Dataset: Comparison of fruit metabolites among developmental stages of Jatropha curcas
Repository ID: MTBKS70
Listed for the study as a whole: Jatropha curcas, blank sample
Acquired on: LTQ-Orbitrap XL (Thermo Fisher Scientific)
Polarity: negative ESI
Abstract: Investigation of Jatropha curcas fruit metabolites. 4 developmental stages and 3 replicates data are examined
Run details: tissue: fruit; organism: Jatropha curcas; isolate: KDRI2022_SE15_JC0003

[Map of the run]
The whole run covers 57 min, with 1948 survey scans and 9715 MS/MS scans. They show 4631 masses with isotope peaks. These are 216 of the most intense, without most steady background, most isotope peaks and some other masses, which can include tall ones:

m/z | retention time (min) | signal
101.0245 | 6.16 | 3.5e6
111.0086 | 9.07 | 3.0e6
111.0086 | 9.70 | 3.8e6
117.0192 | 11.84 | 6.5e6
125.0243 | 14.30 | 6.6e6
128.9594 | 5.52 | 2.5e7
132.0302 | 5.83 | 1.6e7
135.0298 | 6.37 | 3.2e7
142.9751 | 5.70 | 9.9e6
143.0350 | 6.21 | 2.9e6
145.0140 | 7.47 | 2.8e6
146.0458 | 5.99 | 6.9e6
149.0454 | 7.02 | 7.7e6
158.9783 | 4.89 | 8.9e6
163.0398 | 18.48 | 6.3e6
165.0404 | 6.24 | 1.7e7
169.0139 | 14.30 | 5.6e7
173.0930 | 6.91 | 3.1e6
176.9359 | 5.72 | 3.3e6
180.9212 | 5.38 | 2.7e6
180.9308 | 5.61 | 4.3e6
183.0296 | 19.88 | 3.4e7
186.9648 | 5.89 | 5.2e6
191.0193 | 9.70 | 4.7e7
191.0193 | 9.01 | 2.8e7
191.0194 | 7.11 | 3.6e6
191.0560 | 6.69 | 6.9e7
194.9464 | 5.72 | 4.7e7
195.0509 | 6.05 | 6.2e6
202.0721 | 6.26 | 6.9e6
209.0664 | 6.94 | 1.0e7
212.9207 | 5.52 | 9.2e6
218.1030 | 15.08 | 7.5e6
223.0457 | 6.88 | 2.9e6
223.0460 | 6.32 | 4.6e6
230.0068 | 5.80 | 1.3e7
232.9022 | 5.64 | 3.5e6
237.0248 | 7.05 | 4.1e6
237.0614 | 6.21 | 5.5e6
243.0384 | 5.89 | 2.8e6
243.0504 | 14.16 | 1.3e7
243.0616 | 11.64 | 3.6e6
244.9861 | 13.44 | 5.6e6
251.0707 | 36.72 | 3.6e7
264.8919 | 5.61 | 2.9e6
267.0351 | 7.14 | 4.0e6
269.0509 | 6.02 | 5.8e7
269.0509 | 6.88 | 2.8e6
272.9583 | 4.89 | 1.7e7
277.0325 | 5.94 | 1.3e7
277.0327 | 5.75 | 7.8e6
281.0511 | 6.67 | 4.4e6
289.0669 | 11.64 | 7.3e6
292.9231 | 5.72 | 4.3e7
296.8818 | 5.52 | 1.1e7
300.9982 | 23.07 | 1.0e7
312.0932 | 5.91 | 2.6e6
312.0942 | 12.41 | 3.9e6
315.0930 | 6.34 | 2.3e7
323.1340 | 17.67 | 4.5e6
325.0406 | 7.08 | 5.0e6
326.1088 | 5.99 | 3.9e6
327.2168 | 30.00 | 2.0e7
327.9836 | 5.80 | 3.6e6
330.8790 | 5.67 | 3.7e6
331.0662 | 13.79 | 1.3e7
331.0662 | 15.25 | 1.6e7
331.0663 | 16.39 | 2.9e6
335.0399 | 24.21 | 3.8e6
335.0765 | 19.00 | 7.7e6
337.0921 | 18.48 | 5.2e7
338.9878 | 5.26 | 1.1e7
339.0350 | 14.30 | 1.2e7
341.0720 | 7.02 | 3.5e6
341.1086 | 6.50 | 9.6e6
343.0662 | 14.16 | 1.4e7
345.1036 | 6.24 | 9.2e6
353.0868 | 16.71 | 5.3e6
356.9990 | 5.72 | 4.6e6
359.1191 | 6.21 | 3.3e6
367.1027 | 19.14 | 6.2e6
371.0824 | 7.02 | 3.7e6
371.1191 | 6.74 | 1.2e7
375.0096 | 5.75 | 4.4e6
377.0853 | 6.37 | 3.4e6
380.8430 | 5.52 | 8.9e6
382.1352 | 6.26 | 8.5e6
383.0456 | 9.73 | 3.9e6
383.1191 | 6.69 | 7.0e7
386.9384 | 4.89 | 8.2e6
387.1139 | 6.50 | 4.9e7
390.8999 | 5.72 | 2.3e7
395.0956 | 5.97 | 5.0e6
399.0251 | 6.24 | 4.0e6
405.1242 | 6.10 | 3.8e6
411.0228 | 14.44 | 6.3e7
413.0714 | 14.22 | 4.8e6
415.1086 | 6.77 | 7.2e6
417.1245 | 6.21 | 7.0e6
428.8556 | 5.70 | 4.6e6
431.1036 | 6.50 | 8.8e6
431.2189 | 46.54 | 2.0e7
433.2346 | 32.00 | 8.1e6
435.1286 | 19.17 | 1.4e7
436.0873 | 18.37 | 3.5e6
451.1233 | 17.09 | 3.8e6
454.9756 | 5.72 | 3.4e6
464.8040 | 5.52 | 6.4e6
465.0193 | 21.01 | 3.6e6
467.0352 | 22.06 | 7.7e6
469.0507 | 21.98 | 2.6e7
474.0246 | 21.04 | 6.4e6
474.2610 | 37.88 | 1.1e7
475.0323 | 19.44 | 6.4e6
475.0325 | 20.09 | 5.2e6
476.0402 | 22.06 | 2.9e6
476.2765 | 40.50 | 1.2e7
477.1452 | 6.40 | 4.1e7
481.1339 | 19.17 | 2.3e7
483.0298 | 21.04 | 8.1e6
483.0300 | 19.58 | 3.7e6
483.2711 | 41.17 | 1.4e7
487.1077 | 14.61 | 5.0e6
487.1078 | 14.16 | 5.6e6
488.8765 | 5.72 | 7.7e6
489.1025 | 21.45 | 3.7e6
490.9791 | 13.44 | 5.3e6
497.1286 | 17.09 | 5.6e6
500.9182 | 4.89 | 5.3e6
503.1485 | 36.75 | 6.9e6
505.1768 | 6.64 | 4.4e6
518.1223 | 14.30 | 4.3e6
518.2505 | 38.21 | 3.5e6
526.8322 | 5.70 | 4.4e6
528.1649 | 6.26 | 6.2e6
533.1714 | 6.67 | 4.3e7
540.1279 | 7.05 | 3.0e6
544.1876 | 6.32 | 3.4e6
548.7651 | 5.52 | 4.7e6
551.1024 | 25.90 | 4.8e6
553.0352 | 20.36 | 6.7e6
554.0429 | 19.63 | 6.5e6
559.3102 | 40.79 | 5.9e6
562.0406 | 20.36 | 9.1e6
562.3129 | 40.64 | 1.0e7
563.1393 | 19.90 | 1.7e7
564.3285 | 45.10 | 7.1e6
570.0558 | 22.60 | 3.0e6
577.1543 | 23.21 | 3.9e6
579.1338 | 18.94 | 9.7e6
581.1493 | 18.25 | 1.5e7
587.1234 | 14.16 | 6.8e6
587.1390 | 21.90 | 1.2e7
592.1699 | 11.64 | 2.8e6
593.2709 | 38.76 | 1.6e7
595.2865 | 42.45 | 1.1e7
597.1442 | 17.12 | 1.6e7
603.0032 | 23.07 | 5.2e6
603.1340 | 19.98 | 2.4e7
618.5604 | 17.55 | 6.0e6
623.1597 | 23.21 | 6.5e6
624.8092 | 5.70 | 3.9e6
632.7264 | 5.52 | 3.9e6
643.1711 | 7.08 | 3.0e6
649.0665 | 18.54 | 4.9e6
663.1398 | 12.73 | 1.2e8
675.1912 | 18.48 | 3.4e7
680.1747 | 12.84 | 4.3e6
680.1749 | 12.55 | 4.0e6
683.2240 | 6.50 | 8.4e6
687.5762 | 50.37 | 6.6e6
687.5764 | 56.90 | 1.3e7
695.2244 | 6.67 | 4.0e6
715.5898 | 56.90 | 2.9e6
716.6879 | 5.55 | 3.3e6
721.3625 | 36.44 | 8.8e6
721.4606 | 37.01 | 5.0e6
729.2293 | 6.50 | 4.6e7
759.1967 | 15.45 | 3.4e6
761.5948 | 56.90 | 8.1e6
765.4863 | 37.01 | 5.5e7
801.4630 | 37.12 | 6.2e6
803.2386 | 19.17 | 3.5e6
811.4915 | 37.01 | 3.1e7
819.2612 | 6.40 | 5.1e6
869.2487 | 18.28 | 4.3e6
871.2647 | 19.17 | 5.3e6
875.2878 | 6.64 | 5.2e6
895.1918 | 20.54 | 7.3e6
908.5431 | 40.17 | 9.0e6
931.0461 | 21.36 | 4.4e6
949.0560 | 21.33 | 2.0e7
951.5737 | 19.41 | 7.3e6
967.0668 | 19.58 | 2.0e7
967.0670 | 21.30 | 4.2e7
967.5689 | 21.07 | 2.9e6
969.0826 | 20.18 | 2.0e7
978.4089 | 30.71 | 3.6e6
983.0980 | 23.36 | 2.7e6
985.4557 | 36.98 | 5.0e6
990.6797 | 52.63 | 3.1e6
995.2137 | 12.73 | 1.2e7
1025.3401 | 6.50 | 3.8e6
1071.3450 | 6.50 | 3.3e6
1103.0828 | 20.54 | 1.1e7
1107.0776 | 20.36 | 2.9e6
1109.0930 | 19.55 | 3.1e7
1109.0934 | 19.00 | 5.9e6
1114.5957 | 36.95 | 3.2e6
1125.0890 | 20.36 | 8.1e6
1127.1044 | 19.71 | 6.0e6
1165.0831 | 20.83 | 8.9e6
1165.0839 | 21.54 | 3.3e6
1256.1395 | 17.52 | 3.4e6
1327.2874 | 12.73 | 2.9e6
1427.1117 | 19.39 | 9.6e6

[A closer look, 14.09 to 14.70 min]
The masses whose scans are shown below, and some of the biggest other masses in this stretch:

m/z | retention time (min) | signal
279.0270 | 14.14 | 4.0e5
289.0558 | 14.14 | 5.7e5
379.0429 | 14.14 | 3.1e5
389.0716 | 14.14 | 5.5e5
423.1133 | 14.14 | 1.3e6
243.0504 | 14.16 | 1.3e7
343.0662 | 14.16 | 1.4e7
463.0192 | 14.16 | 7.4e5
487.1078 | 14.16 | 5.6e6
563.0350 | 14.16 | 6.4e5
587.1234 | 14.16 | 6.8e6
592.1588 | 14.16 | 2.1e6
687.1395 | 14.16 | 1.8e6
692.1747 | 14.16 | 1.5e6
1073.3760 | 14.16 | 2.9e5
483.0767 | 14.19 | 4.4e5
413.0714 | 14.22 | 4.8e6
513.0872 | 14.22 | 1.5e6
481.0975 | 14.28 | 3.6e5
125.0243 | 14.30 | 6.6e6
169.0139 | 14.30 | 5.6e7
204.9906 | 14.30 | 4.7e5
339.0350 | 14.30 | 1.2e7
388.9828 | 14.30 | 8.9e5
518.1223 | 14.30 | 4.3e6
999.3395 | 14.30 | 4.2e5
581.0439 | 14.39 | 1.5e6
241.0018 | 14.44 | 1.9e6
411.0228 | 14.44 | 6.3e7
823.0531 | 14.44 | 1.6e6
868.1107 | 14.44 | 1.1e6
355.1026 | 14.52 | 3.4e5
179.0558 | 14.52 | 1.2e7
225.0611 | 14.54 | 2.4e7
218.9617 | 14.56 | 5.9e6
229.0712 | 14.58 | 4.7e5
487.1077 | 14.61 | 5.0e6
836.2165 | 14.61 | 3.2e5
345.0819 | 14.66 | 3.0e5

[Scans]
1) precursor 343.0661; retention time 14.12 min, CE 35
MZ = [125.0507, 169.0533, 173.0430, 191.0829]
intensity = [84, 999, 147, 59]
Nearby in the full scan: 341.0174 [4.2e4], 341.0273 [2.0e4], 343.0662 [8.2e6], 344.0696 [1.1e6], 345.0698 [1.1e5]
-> Tentative composition C14H15O10-. This scan alone may not settle the call. Some main peaks are unassigned, so the spectrum may be mixed.

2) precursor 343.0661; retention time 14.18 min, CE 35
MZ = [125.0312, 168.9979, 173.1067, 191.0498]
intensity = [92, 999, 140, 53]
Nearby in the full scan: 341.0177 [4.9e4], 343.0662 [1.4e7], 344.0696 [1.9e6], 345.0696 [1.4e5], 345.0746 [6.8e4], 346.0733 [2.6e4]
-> Tentative composition C14H15O10-. This scan alone may not settle the call. Confidence 0.88.
Ranked candidates for C14H16O10 [M-H]-:
  Theogallin, O=C(OC1CC(O)(C(=O)O)CC(O)C1O)c1cc(O)c(O)c(O)c1, p=0.21
  4-O-Galloylquinic acid, O=C(OC1C(O)CC(O)(C(=O)O)CC1O)c1cc(O)c(O)c(O)c1, p=0.03
  none of these, p=0.76

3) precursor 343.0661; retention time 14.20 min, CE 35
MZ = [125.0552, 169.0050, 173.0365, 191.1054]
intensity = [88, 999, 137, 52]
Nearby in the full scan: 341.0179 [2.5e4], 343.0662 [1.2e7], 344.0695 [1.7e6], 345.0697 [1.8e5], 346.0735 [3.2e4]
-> Tentative composition C14H15O10-. This scan alone may not settle the call. Some main peaks are unassigned, so the spectrum may be mixed.

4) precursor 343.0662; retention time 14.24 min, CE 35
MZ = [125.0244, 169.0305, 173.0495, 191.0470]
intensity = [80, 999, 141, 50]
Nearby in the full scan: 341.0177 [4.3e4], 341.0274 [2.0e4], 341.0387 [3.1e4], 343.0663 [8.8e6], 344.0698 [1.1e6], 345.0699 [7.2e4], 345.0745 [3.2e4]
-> Tentative composition C14H15O10-. This scan alone may not settle the call. Confidence 0.88.
Peak assignments:
  125.0244 C6H5O3-
Ranked candidates for C14H16O10 [M-H]-:
  Theogallin, O=C(OC1CC(O)(C(=O)O)CC(O)C1O)c1cc(O)c(O)c(O)c1, p=0.21
  4-O-Galloylquinic acid, O=C(OC1C(O)CC(O)(C(=O)O)CC1O)c1cc(O)c(O)c(O)c1, p=0.03
  none of these, p=0.76

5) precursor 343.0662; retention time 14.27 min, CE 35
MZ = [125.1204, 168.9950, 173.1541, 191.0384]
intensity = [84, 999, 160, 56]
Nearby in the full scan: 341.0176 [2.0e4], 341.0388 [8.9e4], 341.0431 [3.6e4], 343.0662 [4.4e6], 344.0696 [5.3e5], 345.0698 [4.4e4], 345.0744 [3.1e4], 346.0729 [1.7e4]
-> Tentative composition C14H15O10-. This scan alone may not settle the call. Some main peaks are unassigned, so the spectrum may be mixed.

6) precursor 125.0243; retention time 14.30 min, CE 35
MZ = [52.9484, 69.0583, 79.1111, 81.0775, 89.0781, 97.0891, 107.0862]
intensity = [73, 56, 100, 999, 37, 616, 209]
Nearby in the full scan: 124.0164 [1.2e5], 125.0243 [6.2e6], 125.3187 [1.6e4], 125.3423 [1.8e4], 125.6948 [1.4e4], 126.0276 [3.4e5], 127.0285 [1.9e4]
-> Tentative composition C6H5O3-. This scan alone may not settle the call. Some main peaks are unassigned, so the spectrum may be mixed.

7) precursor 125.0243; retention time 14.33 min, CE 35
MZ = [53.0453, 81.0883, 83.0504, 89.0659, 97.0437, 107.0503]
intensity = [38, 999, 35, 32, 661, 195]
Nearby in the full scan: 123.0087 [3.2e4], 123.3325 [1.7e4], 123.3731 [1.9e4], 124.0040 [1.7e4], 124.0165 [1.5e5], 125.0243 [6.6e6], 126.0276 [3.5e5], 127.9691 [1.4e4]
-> Tentative composition C6H5O3-. Some main peaks are unassigned, so the spectrum may be mixed.

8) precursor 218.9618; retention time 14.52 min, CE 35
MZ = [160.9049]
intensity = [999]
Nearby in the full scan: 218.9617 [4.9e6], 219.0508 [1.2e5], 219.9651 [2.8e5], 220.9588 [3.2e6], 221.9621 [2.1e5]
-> Tentative composition C8H5Cl2O3-. Some main peaks are unassigned, so the spectrum may be mixed.

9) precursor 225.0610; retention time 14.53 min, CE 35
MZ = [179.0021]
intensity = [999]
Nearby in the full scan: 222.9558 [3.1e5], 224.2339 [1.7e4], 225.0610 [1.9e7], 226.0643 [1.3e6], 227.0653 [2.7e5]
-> Tentative composition C7H13O8-. This scan alone may not settle the call. Some main peaks are unassigned, so the spectrum may be mixed.

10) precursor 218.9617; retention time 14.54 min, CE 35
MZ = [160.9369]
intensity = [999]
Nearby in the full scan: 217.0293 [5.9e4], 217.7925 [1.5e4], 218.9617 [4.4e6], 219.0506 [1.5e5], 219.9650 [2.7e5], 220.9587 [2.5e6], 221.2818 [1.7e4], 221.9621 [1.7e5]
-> Composition C8H5Cl2O3-; not identified further. This scan alone may not settle the call. Some main peaks are unassigned, so the spectrum may be mixed.

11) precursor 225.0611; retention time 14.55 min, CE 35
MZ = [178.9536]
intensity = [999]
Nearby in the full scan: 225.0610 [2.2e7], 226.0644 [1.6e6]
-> Tentative composition C7H13O8-. This scan alone may not settle the call. Some main peaks are unassigned, so the spectrum may be mixed.

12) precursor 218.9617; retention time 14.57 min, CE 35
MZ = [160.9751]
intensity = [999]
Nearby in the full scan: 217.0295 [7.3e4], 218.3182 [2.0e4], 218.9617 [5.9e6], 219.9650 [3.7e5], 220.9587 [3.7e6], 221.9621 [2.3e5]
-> Tentative composition C8H5Cl2O3-. This scan alone may not settle the call. Some main peaks are unassigned, so the spectrum may be mixed.

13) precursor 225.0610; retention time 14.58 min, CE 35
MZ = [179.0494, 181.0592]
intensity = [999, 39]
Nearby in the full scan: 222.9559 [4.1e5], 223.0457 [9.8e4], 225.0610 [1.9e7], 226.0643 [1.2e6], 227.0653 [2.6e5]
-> Tentative composition C7H13O8-. This scan alone may not settle the call. Some main peaks are unassigned, so the spectrum may be mixed.

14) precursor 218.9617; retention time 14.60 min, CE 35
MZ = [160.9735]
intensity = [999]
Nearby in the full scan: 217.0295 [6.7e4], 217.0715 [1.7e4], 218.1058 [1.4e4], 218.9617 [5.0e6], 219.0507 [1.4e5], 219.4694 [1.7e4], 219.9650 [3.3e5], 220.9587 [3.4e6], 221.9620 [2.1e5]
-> Tentative composition C8H5Cl2O3-. Some main peaks are unassigned, so the spectrum may be mixed.

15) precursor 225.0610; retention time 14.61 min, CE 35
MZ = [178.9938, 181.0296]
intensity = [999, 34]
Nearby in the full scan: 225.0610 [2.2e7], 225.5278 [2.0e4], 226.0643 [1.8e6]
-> Tentative composition C7H13O8-. This scan alone may not settle the call. Some main peaks are unassigned, so the spectrum may be mixed.

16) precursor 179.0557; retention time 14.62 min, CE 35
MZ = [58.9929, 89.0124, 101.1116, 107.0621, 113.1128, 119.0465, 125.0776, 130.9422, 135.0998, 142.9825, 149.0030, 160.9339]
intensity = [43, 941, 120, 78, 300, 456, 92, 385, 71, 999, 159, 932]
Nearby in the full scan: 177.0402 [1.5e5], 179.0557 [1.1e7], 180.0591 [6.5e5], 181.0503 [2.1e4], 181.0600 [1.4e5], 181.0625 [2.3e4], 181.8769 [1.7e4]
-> Tentative composition C6H11O6-. This ion alone may not settle the call. Some main peaks are unassigned, so the spectrum may be mixed.

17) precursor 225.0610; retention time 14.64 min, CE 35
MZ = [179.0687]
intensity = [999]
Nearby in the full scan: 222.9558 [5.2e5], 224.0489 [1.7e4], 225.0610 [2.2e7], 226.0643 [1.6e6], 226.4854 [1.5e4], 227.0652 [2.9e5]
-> Tentative composition C7H13O8-. Some main peaks are unassigned, so the spectrum may be mixed.

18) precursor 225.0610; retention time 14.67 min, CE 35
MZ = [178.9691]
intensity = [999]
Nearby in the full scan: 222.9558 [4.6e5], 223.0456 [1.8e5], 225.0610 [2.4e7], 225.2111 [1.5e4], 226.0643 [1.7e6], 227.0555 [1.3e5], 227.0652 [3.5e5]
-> Tentative composition C7H13O8-. This scan alone may not settle the call. Some main peaks are unassigned, so the spectrum may be mixed.

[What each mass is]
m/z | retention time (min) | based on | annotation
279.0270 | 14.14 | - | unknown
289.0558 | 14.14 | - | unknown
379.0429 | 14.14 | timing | probably [M+Cl]- of the molecule that gives 343.0662 (tentatively C14H16O10)
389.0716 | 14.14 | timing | probably [M+HCOO]- of the molecule that gives 343.0662 (tentatively C14H16O10)
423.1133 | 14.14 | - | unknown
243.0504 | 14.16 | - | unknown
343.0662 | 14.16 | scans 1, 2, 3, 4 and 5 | tentatively C14H15O10- (the spectrum may be mixed), which with 389.0716, 379.0429 and 687.1395 fits [M-H]- of C14H16O10
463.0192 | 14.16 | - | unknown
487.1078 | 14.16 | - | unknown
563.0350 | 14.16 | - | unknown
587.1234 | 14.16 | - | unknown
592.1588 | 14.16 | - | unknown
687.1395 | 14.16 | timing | probably [2M-H]- of the molecule that gives 343.0662 (tentatively C14H16O10)
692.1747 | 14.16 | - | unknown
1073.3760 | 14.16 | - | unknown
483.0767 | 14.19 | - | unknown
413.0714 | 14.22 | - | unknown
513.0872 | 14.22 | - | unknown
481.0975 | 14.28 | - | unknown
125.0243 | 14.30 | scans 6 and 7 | tentatively C6H5O3- (the spectrum may be mixed)
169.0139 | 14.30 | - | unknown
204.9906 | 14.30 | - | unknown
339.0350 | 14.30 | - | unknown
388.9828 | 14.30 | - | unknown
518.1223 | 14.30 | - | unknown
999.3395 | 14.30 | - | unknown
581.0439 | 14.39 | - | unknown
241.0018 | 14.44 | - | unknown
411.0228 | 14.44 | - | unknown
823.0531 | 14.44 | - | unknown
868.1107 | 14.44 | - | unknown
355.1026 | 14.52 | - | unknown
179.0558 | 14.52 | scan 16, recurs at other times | tentatively C6H11O6- (the spectrum may be mixed) (perhaps background, or a peak's tail)
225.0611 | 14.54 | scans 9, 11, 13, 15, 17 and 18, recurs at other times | tentatively C7H13O8- (the spectrum may be mixed) (perhaps background, or a peak's tail)
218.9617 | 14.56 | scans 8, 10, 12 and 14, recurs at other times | tentatively C8H5Cl2O3- (the spectrum may be mixed) (perhaps background, or a peak's tail)
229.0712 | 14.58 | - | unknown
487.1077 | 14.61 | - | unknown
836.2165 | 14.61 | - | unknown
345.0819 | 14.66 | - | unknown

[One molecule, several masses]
- At 14.16 min, 4 masses probably come from one molecule, C14H16O10: 343.0662 [M-H]-, 389.0716 [M+HCOO]-, 379.0429 [M+Cl]- and 687.1395 [2M-H]-.